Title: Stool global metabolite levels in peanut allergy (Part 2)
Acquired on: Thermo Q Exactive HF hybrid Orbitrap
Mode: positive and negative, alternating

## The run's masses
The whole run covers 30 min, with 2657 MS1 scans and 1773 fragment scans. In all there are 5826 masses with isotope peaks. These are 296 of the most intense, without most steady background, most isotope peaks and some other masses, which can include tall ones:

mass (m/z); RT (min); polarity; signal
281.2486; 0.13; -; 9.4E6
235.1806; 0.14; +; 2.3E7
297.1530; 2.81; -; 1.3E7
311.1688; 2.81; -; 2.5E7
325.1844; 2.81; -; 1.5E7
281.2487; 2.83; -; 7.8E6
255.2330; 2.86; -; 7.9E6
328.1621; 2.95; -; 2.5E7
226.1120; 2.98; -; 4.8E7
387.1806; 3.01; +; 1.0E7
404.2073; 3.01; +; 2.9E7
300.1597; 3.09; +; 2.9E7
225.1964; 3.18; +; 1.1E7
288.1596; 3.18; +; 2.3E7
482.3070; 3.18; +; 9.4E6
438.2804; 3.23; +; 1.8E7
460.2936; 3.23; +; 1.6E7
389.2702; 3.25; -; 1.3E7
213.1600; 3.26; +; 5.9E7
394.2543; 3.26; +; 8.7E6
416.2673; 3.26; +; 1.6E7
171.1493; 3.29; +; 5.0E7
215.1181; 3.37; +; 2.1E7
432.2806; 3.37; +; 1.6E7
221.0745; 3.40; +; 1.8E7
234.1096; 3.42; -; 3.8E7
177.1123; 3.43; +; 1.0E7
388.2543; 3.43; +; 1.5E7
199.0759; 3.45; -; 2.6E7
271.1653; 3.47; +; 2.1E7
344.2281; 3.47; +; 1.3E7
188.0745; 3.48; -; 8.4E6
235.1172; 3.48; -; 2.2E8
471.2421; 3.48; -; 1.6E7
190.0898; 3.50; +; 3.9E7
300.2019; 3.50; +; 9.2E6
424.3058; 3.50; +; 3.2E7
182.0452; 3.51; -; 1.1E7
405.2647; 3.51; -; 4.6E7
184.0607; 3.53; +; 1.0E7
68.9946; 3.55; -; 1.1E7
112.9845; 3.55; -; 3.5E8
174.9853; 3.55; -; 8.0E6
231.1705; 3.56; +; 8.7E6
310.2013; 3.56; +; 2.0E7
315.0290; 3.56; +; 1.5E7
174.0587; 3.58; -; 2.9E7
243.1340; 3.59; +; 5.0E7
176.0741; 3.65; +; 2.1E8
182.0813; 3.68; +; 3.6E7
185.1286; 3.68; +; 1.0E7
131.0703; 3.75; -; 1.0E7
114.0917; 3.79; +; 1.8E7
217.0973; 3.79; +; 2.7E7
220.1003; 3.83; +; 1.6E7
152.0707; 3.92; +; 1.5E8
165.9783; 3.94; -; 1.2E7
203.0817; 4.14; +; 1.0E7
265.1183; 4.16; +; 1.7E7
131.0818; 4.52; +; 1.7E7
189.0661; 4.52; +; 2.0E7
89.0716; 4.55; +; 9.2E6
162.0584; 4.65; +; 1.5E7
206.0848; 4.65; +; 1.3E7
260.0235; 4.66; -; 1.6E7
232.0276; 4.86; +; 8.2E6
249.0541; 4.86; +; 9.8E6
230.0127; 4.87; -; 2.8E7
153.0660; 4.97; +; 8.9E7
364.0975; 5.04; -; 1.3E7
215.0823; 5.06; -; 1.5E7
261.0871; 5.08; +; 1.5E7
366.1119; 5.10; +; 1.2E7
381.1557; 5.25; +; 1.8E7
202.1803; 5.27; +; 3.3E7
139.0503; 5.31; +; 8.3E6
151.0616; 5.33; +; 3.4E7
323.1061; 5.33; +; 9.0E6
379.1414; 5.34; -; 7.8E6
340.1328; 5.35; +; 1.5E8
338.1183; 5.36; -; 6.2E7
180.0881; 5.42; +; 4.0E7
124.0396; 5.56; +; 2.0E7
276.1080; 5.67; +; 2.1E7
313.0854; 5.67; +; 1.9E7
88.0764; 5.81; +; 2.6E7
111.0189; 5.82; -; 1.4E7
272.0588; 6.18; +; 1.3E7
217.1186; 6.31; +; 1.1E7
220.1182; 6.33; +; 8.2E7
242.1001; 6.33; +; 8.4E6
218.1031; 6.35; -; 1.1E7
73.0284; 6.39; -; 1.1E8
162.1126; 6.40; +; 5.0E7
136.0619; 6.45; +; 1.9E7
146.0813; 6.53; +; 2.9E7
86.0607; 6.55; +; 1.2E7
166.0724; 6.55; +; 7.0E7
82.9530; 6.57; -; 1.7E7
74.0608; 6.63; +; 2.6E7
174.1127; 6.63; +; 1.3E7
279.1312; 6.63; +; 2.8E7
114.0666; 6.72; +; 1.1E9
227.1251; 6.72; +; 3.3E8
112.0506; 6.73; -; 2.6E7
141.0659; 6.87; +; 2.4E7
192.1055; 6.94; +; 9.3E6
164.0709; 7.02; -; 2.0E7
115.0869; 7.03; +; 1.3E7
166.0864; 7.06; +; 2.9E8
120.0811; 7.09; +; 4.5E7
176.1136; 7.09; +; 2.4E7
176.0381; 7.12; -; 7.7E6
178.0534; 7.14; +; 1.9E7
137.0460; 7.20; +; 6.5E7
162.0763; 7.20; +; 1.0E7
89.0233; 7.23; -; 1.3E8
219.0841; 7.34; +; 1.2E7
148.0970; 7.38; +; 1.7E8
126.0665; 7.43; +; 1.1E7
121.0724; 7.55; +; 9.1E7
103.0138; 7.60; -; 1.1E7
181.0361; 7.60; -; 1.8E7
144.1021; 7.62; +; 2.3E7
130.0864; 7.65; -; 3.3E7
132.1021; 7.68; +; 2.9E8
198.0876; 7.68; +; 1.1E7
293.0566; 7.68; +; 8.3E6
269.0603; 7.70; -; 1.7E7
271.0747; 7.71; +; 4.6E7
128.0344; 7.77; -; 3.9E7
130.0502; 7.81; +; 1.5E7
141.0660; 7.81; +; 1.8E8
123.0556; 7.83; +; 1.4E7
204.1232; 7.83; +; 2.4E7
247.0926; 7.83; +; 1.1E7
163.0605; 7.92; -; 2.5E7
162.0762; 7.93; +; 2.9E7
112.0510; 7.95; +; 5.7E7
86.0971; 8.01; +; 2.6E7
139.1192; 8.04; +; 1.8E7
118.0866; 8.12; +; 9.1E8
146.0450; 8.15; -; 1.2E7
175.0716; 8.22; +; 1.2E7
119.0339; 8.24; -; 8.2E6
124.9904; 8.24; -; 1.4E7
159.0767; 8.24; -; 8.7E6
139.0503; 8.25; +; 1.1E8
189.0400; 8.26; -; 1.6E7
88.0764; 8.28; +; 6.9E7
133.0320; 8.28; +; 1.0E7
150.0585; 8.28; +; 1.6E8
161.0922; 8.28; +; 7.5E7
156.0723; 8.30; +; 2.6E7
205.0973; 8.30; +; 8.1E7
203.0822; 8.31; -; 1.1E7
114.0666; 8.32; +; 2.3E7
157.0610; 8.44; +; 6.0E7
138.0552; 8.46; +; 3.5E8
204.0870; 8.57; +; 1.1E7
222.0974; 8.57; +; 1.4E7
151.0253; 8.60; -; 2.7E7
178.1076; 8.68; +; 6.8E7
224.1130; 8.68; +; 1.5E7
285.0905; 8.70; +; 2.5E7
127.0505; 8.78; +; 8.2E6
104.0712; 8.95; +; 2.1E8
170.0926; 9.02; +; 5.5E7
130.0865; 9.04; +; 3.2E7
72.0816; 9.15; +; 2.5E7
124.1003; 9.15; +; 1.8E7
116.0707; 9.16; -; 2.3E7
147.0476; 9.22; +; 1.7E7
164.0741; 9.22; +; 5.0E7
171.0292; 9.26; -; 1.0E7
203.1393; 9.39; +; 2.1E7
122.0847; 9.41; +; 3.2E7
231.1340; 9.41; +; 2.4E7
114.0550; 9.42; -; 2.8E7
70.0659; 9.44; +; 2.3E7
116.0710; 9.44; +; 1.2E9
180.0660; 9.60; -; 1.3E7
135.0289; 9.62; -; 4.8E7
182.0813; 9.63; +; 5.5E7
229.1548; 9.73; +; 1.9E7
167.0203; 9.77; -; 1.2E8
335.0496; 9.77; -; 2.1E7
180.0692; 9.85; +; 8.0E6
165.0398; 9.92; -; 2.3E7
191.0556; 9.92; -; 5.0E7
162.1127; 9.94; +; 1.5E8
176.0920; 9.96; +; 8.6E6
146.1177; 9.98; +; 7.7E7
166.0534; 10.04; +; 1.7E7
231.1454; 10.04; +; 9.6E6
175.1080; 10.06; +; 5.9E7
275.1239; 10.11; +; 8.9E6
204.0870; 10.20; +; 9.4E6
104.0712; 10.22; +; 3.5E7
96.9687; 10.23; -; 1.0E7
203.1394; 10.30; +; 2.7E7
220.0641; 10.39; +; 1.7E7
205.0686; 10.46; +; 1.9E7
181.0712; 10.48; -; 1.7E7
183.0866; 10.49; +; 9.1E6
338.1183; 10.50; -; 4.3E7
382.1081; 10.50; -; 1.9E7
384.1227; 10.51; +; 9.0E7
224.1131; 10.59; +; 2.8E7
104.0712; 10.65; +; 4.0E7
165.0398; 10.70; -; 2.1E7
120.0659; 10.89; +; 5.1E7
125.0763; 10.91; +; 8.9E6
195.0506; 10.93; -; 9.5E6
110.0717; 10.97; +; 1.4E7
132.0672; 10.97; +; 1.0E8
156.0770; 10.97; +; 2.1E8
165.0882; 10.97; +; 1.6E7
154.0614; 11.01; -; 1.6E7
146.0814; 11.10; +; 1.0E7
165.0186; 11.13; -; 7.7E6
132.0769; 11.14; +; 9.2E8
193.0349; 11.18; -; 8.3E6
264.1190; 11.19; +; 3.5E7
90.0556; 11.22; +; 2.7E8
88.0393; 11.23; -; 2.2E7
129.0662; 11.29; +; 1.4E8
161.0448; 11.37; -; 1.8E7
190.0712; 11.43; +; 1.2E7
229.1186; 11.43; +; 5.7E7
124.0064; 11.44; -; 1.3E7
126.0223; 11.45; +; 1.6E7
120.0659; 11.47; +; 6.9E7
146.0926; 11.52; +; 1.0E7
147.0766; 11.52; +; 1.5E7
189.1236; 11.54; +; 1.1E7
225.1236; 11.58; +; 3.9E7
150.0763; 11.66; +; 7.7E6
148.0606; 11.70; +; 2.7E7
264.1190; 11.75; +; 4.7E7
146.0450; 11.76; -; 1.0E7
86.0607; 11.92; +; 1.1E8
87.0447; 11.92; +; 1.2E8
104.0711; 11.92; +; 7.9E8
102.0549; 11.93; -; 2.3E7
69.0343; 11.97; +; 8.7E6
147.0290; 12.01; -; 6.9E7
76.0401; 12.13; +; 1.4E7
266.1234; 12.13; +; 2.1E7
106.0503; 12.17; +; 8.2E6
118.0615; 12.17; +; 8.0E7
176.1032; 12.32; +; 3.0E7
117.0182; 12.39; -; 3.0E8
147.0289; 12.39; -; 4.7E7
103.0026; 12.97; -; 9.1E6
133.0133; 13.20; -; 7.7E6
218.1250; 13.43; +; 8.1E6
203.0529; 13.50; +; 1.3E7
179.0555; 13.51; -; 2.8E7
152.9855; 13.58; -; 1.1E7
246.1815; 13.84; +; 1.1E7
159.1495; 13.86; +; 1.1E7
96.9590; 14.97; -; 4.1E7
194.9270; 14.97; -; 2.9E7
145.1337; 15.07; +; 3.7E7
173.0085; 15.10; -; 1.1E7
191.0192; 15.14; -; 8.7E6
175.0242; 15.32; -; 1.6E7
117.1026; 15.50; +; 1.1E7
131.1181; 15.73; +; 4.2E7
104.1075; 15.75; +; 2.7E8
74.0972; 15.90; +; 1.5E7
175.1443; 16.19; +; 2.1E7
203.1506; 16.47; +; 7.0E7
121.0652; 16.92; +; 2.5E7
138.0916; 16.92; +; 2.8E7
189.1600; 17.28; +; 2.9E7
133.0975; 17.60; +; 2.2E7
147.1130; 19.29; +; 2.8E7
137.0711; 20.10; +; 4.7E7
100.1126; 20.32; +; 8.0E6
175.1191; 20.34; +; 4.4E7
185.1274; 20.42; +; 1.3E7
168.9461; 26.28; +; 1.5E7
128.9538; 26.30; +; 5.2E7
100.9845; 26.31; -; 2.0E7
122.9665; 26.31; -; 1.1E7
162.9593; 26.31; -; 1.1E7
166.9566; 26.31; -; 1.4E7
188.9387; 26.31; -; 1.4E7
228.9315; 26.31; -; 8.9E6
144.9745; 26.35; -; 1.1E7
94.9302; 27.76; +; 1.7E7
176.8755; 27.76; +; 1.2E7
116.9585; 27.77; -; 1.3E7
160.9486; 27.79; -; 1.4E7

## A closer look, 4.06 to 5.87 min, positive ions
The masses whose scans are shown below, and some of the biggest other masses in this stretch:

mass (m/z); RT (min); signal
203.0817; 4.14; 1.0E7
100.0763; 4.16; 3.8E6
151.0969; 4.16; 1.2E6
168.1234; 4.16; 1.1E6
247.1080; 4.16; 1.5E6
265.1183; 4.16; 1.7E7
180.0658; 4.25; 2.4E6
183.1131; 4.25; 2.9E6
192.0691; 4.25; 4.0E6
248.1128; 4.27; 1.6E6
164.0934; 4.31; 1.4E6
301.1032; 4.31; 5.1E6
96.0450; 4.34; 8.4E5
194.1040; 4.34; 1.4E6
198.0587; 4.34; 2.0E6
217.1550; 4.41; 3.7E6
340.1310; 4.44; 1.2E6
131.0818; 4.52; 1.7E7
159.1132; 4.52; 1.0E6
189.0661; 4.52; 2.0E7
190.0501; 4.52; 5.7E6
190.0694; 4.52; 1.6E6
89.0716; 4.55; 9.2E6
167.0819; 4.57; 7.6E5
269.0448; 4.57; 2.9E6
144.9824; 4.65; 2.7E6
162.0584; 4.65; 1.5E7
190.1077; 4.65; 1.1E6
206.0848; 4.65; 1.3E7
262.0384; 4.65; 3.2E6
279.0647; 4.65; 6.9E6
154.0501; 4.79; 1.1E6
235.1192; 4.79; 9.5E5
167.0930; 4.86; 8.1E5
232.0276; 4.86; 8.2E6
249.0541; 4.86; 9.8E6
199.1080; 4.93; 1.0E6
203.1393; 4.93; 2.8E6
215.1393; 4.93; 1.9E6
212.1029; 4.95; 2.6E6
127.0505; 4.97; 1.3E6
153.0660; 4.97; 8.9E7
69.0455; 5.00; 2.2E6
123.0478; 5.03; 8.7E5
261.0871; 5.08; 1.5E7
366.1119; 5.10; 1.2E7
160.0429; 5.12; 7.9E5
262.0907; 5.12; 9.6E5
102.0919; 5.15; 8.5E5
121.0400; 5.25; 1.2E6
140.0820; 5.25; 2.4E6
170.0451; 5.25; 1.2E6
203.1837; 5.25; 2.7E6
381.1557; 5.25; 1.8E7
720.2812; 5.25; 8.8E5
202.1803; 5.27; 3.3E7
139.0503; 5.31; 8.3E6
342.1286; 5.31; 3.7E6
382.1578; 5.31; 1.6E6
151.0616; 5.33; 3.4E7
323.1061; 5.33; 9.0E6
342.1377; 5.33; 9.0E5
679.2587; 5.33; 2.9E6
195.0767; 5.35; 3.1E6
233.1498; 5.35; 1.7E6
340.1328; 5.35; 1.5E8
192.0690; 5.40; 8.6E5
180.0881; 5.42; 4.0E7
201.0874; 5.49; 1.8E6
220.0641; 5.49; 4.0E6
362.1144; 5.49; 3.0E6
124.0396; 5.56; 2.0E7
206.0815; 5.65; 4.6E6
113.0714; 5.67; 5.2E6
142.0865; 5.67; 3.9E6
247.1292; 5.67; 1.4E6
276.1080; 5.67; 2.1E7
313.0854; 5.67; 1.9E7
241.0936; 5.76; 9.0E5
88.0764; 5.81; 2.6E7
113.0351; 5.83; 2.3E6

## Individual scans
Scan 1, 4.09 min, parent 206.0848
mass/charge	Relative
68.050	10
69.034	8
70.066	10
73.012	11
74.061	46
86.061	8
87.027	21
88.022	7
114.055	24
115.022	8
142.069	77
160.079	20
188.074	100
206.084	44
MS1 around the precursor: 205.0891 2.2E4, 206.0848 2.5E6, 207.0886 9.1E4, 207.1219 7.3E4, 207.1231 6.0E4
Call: Best ion formula, uncertain: C8H16NO3S+. Likely class: Carboxylic acids and derivatives.
Peak assignments: 68.050: C4H6N+; 69.034: C4H5O+; 70.066: C4H8N+; 73.012: C3H5S+; 74.061: C3H8NO+; 86.061: C4H8NO+; 87.027: C4H7S+; 88.022: C3H6NS+; 114.055: C5H8NO2+ (loss of C3H8OS); 115.022: C5H7OS+ (loss of C3H9NO2); 142.069: C7H12NS+ (loss of CH2O2 + H2O); 160.079: C7H14NOS+ (loss of CH2O2); 188.074: C8H14NO2S+ (loss of H2O); 206.084: precursor

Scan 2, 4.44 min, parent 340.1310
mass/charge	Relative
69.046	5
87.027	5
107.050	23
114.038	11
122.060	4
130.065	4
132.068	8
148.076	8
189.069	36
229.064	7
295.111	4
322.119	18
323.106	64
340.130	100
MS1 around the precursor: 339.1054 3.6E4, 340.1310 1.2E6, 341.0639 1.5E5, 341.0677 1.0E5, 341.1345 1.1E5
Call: Losses from the precursor: NH3 to 323.106. Tentative formulas, best first: C16H23NO5P+ 0.60; C13H23N3NaO4S+ 0.28. The first would be C16H22NO5P as [M+H]+. Under C16H23NO5P+: peaks explained: 323.106 C16H20O5P+, 322.119 C16H21NO4P+, 295.111 C15H20O4P+, 229.064 C10H14O4P+, 148.076 C9H10NO+, 130.065 C9H8N+, 122.060 C7H8NO+, 107.050 C7H7O+. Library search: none.

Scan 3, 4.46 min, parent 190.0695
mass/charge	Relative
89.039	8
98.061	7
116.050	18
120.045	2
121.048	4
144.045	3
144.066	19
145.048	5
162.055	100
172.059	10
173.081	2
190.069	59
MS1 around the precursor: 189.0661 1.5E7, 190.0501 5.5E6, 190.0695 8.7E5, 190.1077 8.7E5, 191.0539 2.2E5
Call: By mass alone: 144.066 C6H10NO3+, 116.050 C8H6N+, 89.039 C7H5+. No confident formula. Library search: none. The spectrum may be mixed.

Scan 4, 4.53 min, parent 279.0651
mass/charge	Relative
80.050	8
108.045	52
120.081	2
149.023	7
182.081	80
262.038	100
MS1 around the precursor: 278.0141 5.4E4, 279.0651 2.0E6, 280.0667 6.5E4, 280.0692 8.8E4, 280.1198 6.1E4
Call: Ion C9H15N2O6S+, likely [M+NH4]+ of C9H11NO6S; structure open. Likely class: Organic sulfuric acids and derivatives.
Ranked candidates for C9H11NO6S [M+NH4]+: (4-acetamido-2-methoxyphenyl) hydrogen sulfate, COc1cc(NC(C)=O)ccc1OS(=O)(=O)O (0.25); COc1ccc(NC(C)=O)cc1OS(=O)(=O)O (in silico) (0.07); other (0.68)
Peak assignments: 80.050: C5H6N+; 108.045: C6H6NO+; 149.023: C8H5O3+; 182.081: C9H12NO3+ (loss of H3NO3S); 262.038: C9H12NO6S+ (loss of NH3)

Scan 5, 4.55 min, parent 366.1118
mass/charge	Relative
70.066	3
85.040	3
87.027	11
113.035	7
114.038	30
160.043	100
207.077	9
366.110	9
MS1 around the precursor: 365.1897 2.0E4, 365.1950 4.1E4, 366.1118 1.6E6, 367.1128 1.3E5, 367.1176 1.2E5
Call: Ion C16H20N3O5S+, likely [M+H]+ of C16H19N3O5S; structure open.
Ranked candidates for C16H19N3O5S [M+H]+: amoxicillin diketopiperazine, CC1(C)SC(C2NC(=O)C(c3ccc(O)cc3)NC2=O)NC1C(=O)O (0.18); other (0.82)
Peak assignments: 87.027: C4H7S+; 113.035: C4H5N2O2+; 114.038: C5H8NS+; 160.043: C6H10NO2S+; 207.077: C10H11N2O3+; 366.110: precursor

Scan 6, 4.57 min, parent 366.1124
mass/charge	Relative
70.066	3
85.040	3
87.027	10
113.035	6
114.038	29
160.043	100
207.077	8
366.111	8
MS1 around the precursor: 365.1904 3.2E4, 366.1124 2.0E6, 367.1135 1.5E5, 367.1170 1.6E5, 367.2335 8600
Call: Ion C16H20N3O5S+, likely [M+H]+ of C16H19N3O5S; structure open.
Ranked candidates for C16H19N3O5S [M+H]+: amoxicillin diketopiperazine, CC1(C)SC(C2NC(=O)C(c3ccc(O)cc3)NC2=O)NC1C(=O)O (0.18); other (0.82)
Peak assignments: 87.027: C4H7S+; 113.035: C4H5N2O2+; 114.038: C5H8NS+; 160.043: C6H10NO2S+; 207.077: C10H11N2O3+; 366.111: precursor

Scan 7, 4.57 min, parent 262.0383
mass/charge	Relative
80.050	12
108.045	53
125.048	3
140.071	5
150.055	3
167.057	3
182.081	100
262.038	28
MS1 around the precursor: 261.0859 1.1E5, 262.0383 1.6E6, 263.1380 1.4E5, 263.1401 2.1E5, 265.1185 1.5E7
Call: Comes out with scan 4, and together they fit one molecule, C9H11NO6S, as [M+NH4]+ there and [M+H]+ here. The ion is then C9H12NO6S+.
Peak assignments: 80.050: C5H6N+; 108.045: C6H6NO+; 140.071: C7H10NO2+; 182.081: C9H12NO3+ (loss of SO3); 262.038: precursor

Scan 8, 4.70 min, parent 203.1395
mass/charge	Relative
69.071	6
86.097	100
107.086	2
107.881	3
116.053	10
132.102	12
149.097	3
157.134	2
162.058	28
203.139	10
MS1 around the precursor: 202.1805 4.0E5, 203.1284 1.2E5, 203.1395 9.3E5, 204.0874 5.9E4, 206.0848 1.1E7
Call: Ion C9H19N2O3+, likely [M+H]+ of C9H18N2O3; structure open. Likely class: Carboxylic acids and derivatives.
Ranked candidates for C9H18N2O3 [M+H]+: Ala-Ile, CCC(C)C(NC(=O)C(C)N)C(=O)O (0.23); Ala-Leu, CC(C)CC(NC(=O)C(C)N)C(=O)O (0.04); other (0.73)
Peak assignments: 69.071: C5H9+; 86.097: C5H12N+; 132.102: C6H14NO2+ (loss of C3H5NO); 203.139: precursor

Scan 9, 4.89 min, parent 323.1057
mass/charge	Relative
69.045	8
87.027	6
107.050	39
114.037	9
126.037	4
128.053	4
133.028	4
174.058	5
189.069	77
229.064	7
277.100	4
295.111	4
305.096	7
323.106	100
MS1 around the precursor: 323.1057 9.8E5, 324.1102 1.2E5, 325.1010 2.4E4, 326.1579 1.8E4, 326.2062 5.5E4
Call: Ion C15H19N2O4S+, likely [M+H]+ of C15H18N2O4S; structure open.
Peak assignments: 69.045: C3H5N2+; 87.027: C4H7S+; 107.050: C7H7O+; 114.037: C5H8NS+; 126.037: C6H8NS+; 128.053: C6H10NS+; 133.028: C8H5O2+; 174.058: C7H12NO2S+; 189.069: C7H13N2O2S+; 229.064: C9H13N2O3S+ (loss of C6H6O); 277.100: C14H17N2O2S+ (loss of CH2O2); 295.111: C14H19N2O3S+ (loss of CO); 305.096: C15H17N2O3S+ (loss of H2O); 323.106: precursor

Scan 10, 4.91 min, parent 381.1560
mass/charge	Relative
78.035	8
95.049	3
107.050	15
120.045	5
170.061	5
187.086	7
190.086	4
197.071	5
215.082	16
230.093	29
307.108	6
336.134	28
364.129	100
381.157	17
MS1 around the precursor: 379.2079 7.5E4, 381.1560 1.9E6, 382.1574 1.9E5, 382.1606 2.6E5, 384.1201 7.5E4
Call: Ion C20H21N4O4+, likely [M+H]+ of C20H20N4O4; structure open.
Peak assignments: 78.035: C5H4N+; 107.050: C7H7O+; 120.045: C7H6NO+; 170.061: C11H8NO+; 187.086: C11H11N2O+; 190.086: C11H12NO2+; 197.071: C12H9N2O+; 215.082: C12H11N2O2+; 230.093: C12H12N3O2+; 307.108: C18H15N2O3+ (loss of C2H6N2O); 336.134: C19H18N3O3+ (loss of CH3NO); 364.129: C20H18N3O4+ (loss of NH3); 381.157: precursor

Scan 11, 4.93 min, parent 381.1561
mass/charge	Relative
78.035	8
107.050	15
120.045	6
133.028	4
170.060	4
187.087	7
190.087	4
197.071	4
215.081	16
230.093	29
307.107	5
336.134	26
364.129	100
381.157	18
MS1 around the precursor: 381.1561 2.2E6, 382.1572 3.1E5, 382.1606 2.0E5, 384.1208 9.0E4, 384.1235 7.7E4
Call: Ion C20H21N4O4+, likely [M+H]+ of C20H20N4O4; structure open.
Peak assignments: 78.035: C5H4N+; 107.050: C7H7O+; 120.045: C7H6NO+; 170.060: C11H8NO+; 187.087: C11H11N2O+; 190.087: C11H12NO2+; 197.071: C12H9N2O+; 215.081: C12H11N2O2+; 230.093: C12H12N3O2+; 307.107: C18H15N2O3+ (loss of C2H6N2O); 336.134: C19H18N3O3+ (loss of CH3NO); 364.129: C20H18N3O4+ (loss of NH3); 381.157: precursor

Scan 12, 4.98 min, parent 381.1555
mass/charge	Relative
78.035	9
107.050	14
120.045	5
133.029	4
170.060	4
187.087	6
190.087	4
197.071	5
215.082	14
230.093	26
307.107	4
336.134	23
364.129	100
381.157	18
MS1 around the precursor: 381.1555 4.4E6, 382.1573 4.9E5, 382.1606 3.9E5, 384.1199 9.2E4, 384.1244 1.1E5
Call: Ion C20H21N4O4+, likely [M+H]+ of C20H20N4O4; structure open.
Peak assignments: 78.035: C5H4N+; 107.050: C7H7O+; 120.045: C7H6NO+; 187.087: C11H11N2O+; 190.087: C11H12NO2+; 197.071: C12H9N2O+; 215.082: C12H11N2O2+; 230.093: C12H12N3O2+; 307.107: C18H15N2O3+ (loss of C2H6N2O); 336.134: C19H18N3O3+ (loss of CH3NO); 364.129: C20H18N3O4+ (loss of NH3); 381.157: precursor

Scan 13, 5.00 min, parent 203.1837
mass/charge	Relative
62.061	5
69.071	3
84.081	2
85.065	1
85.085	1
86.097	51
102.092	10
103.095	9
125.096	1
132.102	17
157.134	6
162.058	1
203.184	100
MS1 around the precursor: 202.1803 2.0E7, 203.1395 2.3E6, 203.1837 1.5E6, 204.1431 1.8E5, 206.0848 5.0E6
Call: Tentatively 4-Hydroxy-1-(2-hydroxyethyl)-2,2,6,6-tetramethylpiperidine, CC1(C)CC(O)CC(C)(C)N1CCO (C11H23NO2, [M+H]+). The selected precursor is its M+1 isotope peak. The spectrum may be mixed.

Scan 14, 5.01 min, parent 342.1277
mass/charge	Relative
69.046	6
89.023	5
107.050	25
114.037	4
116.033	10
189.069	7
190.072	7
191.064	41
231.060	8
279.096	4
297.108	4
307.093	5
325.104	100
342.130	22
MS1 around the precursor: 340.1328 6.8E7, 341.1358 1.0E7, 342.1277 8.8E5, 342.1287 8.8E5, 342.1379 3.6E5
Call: By mass alone: 116.033 C4H6NO3+, 69.046 C3H5N2+. No confident formula. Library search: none. The spectrum may be mixed.

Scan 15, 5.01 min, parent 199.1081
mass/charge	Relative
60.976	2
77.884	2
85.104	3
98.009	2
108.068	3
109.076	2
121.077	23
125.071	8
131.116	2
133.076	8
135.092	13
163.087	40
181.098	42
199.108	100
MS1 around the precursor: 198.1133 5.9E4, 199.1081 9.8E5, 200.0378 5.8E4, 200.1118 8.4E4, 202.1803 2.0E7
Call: Ion C9H15N2O3+, likely [M+H]+ of C9H14N2O3; structure open.
Ranked candidates for C9H14N2O3 [M+H]+: 2-Methyl-3-(2',3',4'-trihydroxybutyl)pyrazine, Cc1nccnc1CC(O)C(O)CO (0.26); 4-(6-methylpyrazin-2-yl)butane-1,2,3-triol, Cc1cncc(CC(O)C(O)CO)n1 (0.22); other (0.52)
Peak assignments: 109.076: C6H9N2+ (loss of C3H6O3); 121.077: C7H9N2+ (loss of C2H6O3); 125.071: C6H9N2O+ (loss of C3H6O2); 133.076: C8H9N2+; 135.092: C8H11N2+ (loss of CH2O2 + H2O); 163.087: C9H11N2O+ (loss of 2 H2O); 181.098: C9H13N2O2+ (loss of H2O); 199.108: precursor

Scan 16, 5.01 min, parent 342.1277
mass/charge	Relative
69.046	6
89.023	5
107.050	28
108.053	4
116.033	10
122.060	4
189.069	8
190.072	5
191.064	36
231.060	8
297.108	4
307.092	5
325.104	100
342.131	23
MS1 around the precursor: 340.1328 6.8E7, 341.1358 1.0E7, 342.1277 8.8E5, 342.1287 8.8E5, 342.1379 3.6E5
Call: By mass alone: 89.023 C3H5O3+, 69.046 C3H5N2+. No confident formula. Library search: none. The spectrum may be mixed.

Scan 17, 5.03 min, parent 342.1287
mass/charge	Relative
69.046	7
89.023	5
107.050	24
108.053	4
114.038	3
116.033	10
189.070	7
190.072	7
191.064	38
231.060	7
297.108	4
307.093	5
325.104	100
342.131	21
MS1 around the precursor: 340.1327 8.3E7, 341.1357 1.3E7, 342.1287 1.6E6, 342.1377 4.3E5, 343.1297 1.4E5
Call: Losses from the precursor: NH3 to 325.104. By mass alone: 116.033 C4H6NO3+, 89.023 C3H5O3+, 69.046 C3H5N2+. No confident formula. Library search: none.

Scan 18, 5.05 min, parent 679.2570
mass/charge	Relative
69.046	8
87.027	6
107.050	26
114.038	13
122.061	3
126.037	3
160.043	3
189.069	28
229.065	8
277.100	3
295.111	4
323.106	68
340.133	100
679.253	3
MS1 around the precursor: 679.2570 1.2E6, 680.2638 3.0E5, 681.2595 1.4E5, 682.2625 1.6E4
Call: The ion is C30H43N6O8S2+. Likely class: Carboxylic acids and derivatives.
Peak assignments: 69.046: C3H5N2+; 87.027: C4H7S+; 107.050: C7H7O+; 114.038: C5H8NS+; 679.253: precursor

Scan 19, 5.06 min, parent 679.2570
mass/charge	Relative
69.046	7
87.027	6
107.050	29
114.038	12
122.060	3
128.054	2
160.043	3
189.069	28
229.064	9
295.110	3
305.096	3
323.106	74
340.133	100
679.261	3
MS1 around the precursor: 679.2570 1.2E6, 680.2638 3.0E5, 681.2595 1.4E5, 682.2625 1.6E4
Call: The ion is C30H43N6O8S2+.
Peak assignments: 69.046: C3H5N2+; 87.027: C4H7S+; 107.050: C7H7O+; 114.038: C5H8NS+; 679.261: precursor

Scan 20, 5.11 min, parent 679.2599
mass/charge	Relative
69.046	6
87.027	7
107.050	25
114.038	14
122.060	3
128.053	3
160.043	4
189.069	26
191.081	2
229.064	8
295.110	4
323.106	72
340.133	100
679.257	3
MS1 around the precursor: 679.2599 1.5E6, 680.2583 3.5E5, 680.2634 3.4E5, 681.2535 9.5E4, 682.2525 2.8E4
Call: The ion is C30H43N6O8S2+.
Peak assignments: 69.046: C3H5N2+; 87.027: C4H7S+; 107.050: C7H7O+; 114.038: C5H8NS+; 679.257: precursor

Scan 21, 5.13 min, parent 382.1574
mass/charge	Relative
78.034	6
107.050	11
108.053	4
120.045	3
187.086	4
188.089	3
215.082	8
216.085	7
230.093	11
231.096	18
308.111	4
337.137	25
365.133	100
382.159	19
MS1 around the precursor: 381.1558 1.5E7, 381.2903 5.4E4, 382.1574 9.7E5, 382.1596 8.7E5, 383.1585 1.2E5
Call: Formula only (level 4): C18H21F2N3O4, [M+H]+.
Peak assignments: 216.085: C10H12F2NO2+; 231.096: C10H13F2N2O2+; 308.111: C16H16F2NO3+ (loss of C2H6N2O); 337.137: C17H19F2N2O3+ (loss of CH3NO); 365.133: C18H19F2N2O4+ (loss of NH3); 382.159: precursor

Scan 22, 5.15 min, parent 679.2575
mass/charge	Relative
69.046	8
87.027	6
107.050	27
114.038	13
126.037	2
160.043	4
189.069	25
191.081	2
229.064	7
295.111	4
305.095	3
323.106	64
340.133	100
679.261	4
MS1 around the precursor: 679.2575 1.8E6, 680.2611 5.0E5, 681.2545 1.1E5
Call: The ion is C30H43N6O8S2+.
Peak assignments: 69.046: C3H5N2+; 87.027: C4H7S+; 107.050: C7H7O+; 114.038: C5H8NS+; 679.261: precursor

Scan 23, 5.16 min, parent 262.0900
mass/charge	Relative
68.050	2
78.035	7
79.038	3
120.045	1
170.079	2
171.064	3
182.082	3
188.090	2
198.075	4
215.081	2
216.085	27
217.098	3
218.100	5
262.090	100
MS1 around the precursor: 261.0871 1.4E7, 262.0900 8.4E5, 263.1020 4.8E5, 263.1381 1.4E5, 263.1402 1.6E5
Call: Best ion formula, uncertain: C8H17NNaO7+.
Peak assignments: 68.050: C4H6N+; 78.035: C5H4N+; 120.045: C7H6NO+; 170.079: C6H13NNaO3+ (loss of C2H4O4); 171.064: C6H12NaO4+ (loss of C2H5NO3); 188.090: C6H15NNaO4+ (loss of C2H2O3); 198.075: C7H13NNaO4+ (loss of CH2O2 + H2O); 216.085: C7H15NNaO5+ (loss of CH2O2); 218.100: C7H17NNaO5+ (loss of CO2); 262.090: precursor

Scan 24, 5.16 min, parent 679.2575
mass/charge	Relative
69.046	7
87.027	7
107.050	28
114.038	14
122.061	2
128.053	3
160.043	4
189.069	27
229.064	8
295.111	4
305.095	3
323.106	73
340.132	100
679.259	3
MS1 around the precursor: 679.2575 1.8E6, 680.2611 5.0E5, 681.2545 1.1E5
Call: The ion is C30H43N6O8S2+.
Peak assignments: 69.046: C3H5N2+; 87.027: C4H7S+; 107.050: C7H7O+; 114.038: C5H8NS+; 679.259: precursor

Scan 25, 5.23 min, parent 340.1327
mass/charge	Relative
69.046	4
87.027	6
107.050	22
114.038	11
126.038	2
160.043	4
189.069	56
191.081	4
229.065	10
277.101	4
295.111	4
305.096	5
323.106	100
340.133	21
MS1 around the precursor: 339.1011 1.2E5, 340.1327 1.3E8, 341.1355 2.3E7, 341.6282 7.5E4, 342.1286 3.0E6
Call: Likely CC1(C)SC(CNC(=O)C(N)c2ccc(O)cc2)NC1C(=O)O (C15H21N3O4S, [M+H]+).
Ranked candidates for C15H21N3O4S [M+H]+: CC1(C)SC(CNC(=O)C(N)c2ccc(O)cc2)NC1C(=O)O (0.72); other (0.28)
Peak assignments: 69.046: C3H5N2+; 87.027: C4H7S+; 107.050: C7H7O+; 114.038: C5H8NS+; 189.069: C7H13N2O2S+ from *NCC1NC(C(=O)O)C(C)(C)S1; 229.065: C9H13N2O3S+; 295.111: C14H19N2O3S+ (loss of CH3NO); 305.096: C15H17N2O3S+ (loss of H2O + NH3); 323.106: C15H19N2O4S+ (loss of NH3); 340.133: precursor

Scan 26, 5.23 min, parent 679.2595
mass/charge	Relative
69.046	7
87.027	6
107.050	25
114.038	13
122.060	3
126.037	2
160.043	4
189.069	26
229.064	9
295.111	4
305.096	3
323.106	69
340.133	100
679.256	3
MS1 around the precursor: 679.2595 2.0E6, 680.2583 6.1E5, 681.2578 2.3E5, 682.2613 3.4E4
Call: Comes out with scan 25, and the two masses fit one molecule, C15H21N3O4S, as [M+H]+ there and [2M+H]+ here. That would make the ion C30H43N6O8S2+.
Peak assignments: 69.046: C3H5N2+; 87.027: C4H7S+; 107.050: C7H7O+; 114.038: C5H8NS+; 679.256: precursor

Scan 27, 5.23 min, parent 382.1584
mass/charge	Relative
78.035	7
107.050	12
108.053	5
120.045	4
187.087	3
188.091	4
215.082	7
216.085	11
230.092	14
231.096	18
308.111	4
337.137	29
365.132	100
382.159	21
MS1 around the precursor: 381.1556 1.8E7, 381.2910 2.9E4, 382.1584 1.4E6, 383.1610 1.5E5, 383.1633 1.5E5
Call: Losses from the precursor: NH3 to 365.132, CH3NO to 337.137. By mass alone: 78.035 C5H4N+. Tentative formulas, best first: C15H25N3NaO7+ 0.22. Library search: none.

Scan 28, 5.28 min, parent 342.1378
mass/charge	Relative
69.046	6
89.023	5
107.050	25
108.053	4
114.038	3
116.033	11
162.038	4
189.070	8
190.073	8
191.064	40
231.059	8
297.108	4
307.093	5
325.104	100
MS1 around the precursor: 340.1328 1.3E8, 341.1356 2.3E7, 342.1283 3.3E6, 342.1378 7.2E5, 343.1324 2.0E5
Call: By mass alone: 116.033 C4H6NO3+, 89.023 C3H5O3+, 69.046 C3H5N2+. No confident formula. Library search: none. The spectrum may be mixed.

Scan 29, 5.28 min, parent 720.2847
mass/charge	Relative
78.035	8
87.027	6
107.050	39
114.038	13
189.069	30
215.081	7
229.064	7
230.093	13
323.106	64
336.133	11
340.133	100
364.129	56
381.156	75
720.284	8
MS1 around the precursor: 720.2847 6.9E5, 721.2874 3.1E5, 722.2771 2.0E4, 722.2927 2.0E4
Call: Best ion formula, uncertain: C32H46N7O8S2+. This ion alone may not settle the call.
Peak assignments: 78.035: C5H4N+; 87.027: C4H7S+; 107.050: C7H7O+; 114.038: C5H8NS+; 720.284: precursor

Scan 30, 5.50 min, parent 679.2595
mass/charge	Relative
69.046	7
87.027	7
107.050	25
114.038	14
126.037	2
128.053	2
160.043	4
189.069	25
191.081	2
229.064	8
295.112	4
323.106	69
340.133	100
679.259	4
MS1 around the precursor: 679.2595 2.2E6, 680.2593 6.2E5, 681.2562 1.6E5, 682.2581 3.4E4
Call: This mass peaks at the same time as that of scan 25, and the two masses fit one molecule, C15H21N3O4S, as [M+H]+ there and [2M+H]+ here. The ion is then C30H43N6O8S2+.
Peak assignments: 69.046: C3H5N2+; 87.027: C4H7S+; 107.050: C7H7O+; 114.038: C5H8NS+; 679.259: precursor

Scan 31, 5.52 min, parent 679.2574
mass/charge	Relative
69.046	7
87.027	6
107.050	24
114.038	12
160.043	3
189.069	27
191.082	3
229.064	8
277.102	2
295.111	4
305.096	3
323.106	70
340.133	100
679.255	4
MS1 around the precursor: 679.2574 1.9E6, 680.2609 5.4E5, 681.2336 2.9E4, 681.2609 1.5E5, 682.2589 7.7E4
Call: This mass peaks at the same time as that of scan 25, and together they fit one molecule, C15H21N3O4S, as [M+H]+ there and [2M+H]+ here. That would make the ion C30H43N6O8S2+.
Peak assignments: 69.046: C3H5N2+; 87.027: C4H7S+; 107.050: C7H7O+; 114.038: C5H8NS+; 679.255: precursor

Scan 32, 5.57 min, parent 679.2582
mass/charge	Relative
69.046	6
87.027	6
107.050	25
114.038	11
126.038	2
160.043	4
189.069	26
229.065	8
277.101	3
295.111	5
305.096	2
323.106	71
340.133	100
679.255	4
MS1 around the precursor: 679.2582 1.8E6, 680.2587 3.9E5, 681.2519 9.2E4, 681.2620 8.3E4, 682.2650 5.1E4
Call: This mass peaks at the same time as that of scan 25, and the two masses fit one molecule, C15H21N3O4S, as [M+H]+ there and [2M+H]+ here. So this ion is probably C30H43N6O8S2+.
Peak assignments: 69.046: C3H5N2+; 87.027: C4H7S+; 107.050: C7H7O+; 114.038: C5H8NS+; 679.255: precursor

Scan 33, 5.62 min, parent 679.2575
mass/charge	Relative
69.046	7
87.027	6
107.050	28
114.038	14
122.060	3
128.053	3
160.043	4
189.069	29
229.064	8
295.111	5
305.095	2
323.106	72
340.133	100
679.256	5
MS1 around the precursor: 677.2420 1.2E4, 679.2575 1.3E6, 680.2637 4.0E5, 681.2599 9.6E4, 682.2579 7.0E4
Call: This mass peaks at the same time as that of scan 25, and together they fit one molecule, C15H21N3O4S, as [M+H]+ there and [2M+H]+ here. That would make the ion C30H43N6O8S2+.
Peak assignments: 69.046: C3H5N2+; 87.027: C4H7S+; 107.050: C7H7O+; 114.038: C5H8NS+; 160.043: C6H10NO2S+; 679.256: precursor

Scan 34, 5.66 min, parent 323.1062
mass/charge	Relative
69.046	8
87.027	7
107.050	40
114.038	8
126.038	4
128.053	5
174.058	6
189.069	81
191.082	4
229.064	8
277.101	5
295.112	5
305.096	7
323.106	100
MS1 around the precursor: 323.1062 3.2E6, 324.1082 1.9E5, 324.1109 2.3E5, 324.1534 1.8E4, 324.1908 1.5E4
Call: This mass peaks at the same time as that of scan 25, and the two masses fit one molecule, C15H21N3O4S, as [M+H]+ there and [M+H-NH3]+ here. So this ion is probably C15H19N2O4S+.
Peak assignments: 69.046: C3H5N2+; 87.027: C4H7S+; 107.050: C7H7O+; 114.038: C5H8NS+; 126.038: C6H8NS+; 128.053: C6H10NS+; 174.058: C7H12NO2S+; 189.069: C7H13N2O2S+; 191.082: C10H11N2O2+; 229.064: C9H13N2O3S+ (loss of C6H6O); 277.101: C14H17N2O2S+ (loss of CH2O2); 295.112: C14H19N2O3S+ (loss of CO); 305.096: C15H17N2O3S+ (loss of H2O); 323.106: precursor

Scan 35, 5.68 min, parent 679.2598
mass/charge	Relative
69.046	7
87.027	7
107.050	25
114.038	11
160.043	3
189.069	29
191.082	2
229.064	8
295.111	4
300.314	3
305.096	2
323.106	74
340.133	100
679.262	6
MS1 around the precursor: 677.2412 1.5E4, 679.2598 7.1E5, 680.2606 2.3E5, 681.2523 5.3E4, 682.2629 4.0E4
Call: This mass peaks at the same time as that of scan 25, and the two masses fit one molecule, C15H21N3O4S, as [M+H]+ there and [2M+H]+ here. So this ion is probably C30H43N6O8S2+.
Peak assignments: 69.046: C3H5N2+; 87.027: C4H7S+; 107.050: C7H7O+; 114.038: C5H8NS+; 679.262: precursor

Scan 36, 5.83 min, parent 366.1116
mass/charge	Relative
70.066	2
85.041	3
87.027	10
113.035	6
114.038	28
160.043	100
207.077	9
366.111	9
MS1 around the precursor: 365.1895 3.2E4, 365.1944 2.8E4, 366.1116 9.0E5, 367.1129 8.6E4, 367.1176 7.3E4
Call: Ion C16H20N3O5S+, likely [M+H]+ of C16H19N3O5S; structure open.
Ranked candidates for C16H19N3O5S [M+H]+: amoxicillin diketopiperazine, CC1(C)SC(C2NC(=O)C(c3ccc(O)cc3)NC2=O)NC1C(=O)O (0.18); other (0.82)
Peak assignments: 87.027: C4H7S+; 113.035: C4H5N2O2+; 114.038: C5H8NS+; 160.043: C6H10NO2S+; 207.077: C10H11N2O3+; 366.111: precursor

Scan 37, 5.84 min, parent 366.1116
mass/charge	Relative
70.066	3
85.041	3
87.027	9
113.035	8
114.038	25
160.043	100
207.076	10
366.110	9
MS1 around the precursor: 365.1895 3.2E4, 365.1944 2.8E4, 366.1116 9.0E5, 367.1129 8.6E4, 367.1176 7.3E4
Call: Ion C16H20N3O5S+, likely [M+H]+ of C16H19N3O5S; structure open.
Ranked candidates for C16H19N3O5S [M+H]+: amoxicillin diketopiperazine, CC1(C)SC(C2NC(=O)C(c3ccc(O)cc3)NC2=O)NC1C(=O)O (0.18); other (0.82)
Peak assignments: 87.027: C4H7S+; 113.035: C4H5N2O2+; 114.038: C5H8NS+; 160.043: C6H10NO2S+; 207.076: C10H11N2O3+; 366.110: precursor

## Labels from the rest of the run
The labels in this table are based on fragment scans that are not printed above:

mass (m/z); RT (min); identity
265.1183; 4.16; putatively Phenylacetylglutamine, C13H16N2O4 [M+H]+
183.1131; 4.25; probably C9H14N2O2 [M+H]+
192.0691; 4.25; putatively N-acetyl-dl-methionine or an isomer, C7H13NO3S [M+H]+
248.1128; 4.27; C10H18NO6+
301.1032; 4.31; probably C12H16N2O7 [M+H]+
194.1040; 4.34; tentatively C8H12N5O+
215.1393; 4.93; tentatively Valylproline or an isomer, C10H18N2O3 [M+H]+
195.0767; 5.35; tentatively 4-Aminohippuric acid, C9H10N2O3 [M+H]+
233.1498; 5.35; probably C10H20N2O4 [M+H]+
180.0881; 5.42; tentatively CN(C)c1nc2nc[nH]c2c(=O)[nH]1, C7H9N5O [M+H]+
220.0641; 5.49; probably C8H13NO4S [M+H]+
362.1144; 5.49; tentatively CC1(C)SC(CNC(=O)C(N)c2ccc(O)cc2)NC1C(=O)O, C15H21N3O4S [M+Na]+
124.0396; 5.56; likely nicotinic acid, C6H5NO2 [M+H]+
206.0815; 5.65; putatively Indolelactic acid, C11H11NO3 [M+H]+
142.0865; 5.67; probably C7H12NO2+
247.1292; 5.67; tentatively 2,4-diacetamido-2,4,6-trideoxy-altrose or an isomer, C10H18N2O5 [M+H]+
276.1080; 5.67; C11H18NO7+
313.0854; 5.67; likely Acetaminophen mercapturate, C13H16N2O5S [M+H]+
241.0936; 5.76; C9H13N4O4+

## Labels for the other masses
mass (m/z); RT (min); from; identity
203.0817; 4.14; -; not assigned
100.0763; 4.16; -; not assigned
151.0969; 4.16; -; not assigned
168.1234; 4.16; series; likely a PEG-type polymer or detergent, one of a series 44.026 Da apart in neutral mass
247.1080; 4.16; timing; probably [M+H-H2O]+ of the molecule that gives 265.1183 (putatively Phenylacetylglutamine)
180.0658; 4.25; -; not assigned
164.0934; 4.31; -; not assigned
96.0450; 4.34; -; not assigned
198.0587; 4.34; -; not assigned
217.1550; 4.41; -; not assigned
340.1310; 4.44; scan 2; not assigned
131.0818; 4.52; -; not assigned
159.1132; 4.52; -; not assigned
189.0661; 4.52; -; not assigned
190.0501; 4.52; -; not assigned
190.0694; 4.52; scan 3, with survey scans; probably an isotope peak of 189.0661
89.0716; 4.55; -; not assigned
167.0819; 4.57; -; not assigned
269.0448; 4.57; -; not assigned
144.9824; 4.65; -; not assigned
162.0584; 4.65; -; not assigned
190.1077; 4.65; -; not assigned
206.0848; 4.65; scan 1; tentatively C8H16NO3S+
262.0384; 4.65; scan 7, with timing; probably [M+H]+ of the molecule that gives 279.0647 (C9H11NO6S)
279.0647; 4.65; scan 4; probably C9H11NO6S [M+NH4]+
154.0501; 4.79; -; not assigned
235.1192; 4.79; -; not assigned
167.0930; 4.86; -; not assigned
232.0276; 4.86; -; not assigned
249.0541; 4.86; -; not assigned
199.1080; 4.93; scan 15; probably C9H14N2O3 [M+H]+
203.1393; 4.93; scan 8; probably C9H18N2O3 [M+H]+
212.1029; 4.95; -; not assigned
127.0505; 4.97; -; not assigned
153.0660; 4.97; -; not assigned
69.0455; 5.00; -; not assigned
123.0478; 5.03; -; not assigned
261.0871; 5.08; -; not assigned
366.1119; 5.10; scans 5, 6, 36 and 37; probably C16H19N3O5S [M+H]+
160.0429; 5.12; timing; probably an in-source fragment of the molecule that gives 366.1119 (C16H19N3O5S)
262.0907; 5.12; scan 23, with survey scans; probably an isotope peak of 261.0871, and not the ion that its scan alone suggests
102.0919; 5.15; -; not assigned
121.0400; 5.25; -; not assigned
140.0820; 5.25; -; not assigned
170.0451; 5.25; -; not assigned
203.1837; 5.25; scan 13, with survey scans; probably an isotope peak of 202.1803
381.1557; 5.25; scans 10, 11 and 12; probably C20H20N4O4 [M+H]+
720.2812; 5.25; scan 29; tentatively C32H46N7O8S2+
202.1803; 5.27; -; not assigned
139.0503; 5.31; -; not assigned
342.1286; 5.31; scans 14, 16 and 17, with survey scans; probably an isotope peak of 340.1328
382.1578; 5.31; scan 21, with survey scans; probably an isotope peak of 381.1557, and not the ion that its scan alone suggests
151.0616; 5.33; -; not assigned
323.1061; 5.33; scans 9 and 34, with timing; probably [M+H-NH3]+ of the molecule that gives 340.1328 (likely CC1(C)SC(CNC(=O)C(N)c2ccc(O)cc2)NC1C(=O)O)
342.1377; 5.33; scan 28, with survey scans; probably an isotope peak of 340.1328
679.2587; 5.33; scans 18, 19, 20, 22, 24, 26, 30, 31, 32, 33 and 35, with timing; probably [2M+H]+ of the molecule that gives 340.1328 (likely CC1(C)SC(CNC(=O)C(N)c2ccc(O)cc2)NC1C(=O)O)
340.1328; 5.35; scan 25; likely CC1(C)SC(CNC(=O)C(N)c2ccc(O)cc2)NC1C(=O)O, C15H21N3O4S [M+H]+
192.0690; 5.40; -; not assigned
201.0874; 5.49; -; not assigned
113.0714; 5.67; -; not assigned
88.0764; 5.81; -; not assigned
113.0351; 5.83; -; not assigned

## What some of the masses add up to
- At 4.16 min, 2 masses probably come from one molecule, putatively Phenylacetylglutamine (C13H16N2O4): 265.1183 [M+H]+ and 247.1080 [M+H-H2O]+.
- At 4.65 min, 2 masses probably come from one molecule, C9H11NO6S: 279.0647 [M+NH4]+ and 262.0384 [M+H]+.
- At 5.10 min, 2 masses probably come from one molecule, C16H19N3O5S: 366.1119 [M+H]+ and 160.0429 fragment.
- At 5.35 min, 3 masses probably come from one molecule, likely CC1(C)SC(CNC(=O)C(N)c2ccc(O)cc2)NC1C(=O)O (C15H21N3O4S): 340.1328 [M+H]+, 679.2587 [2M+H]+ and 323.1061 [M+H-NH3]+.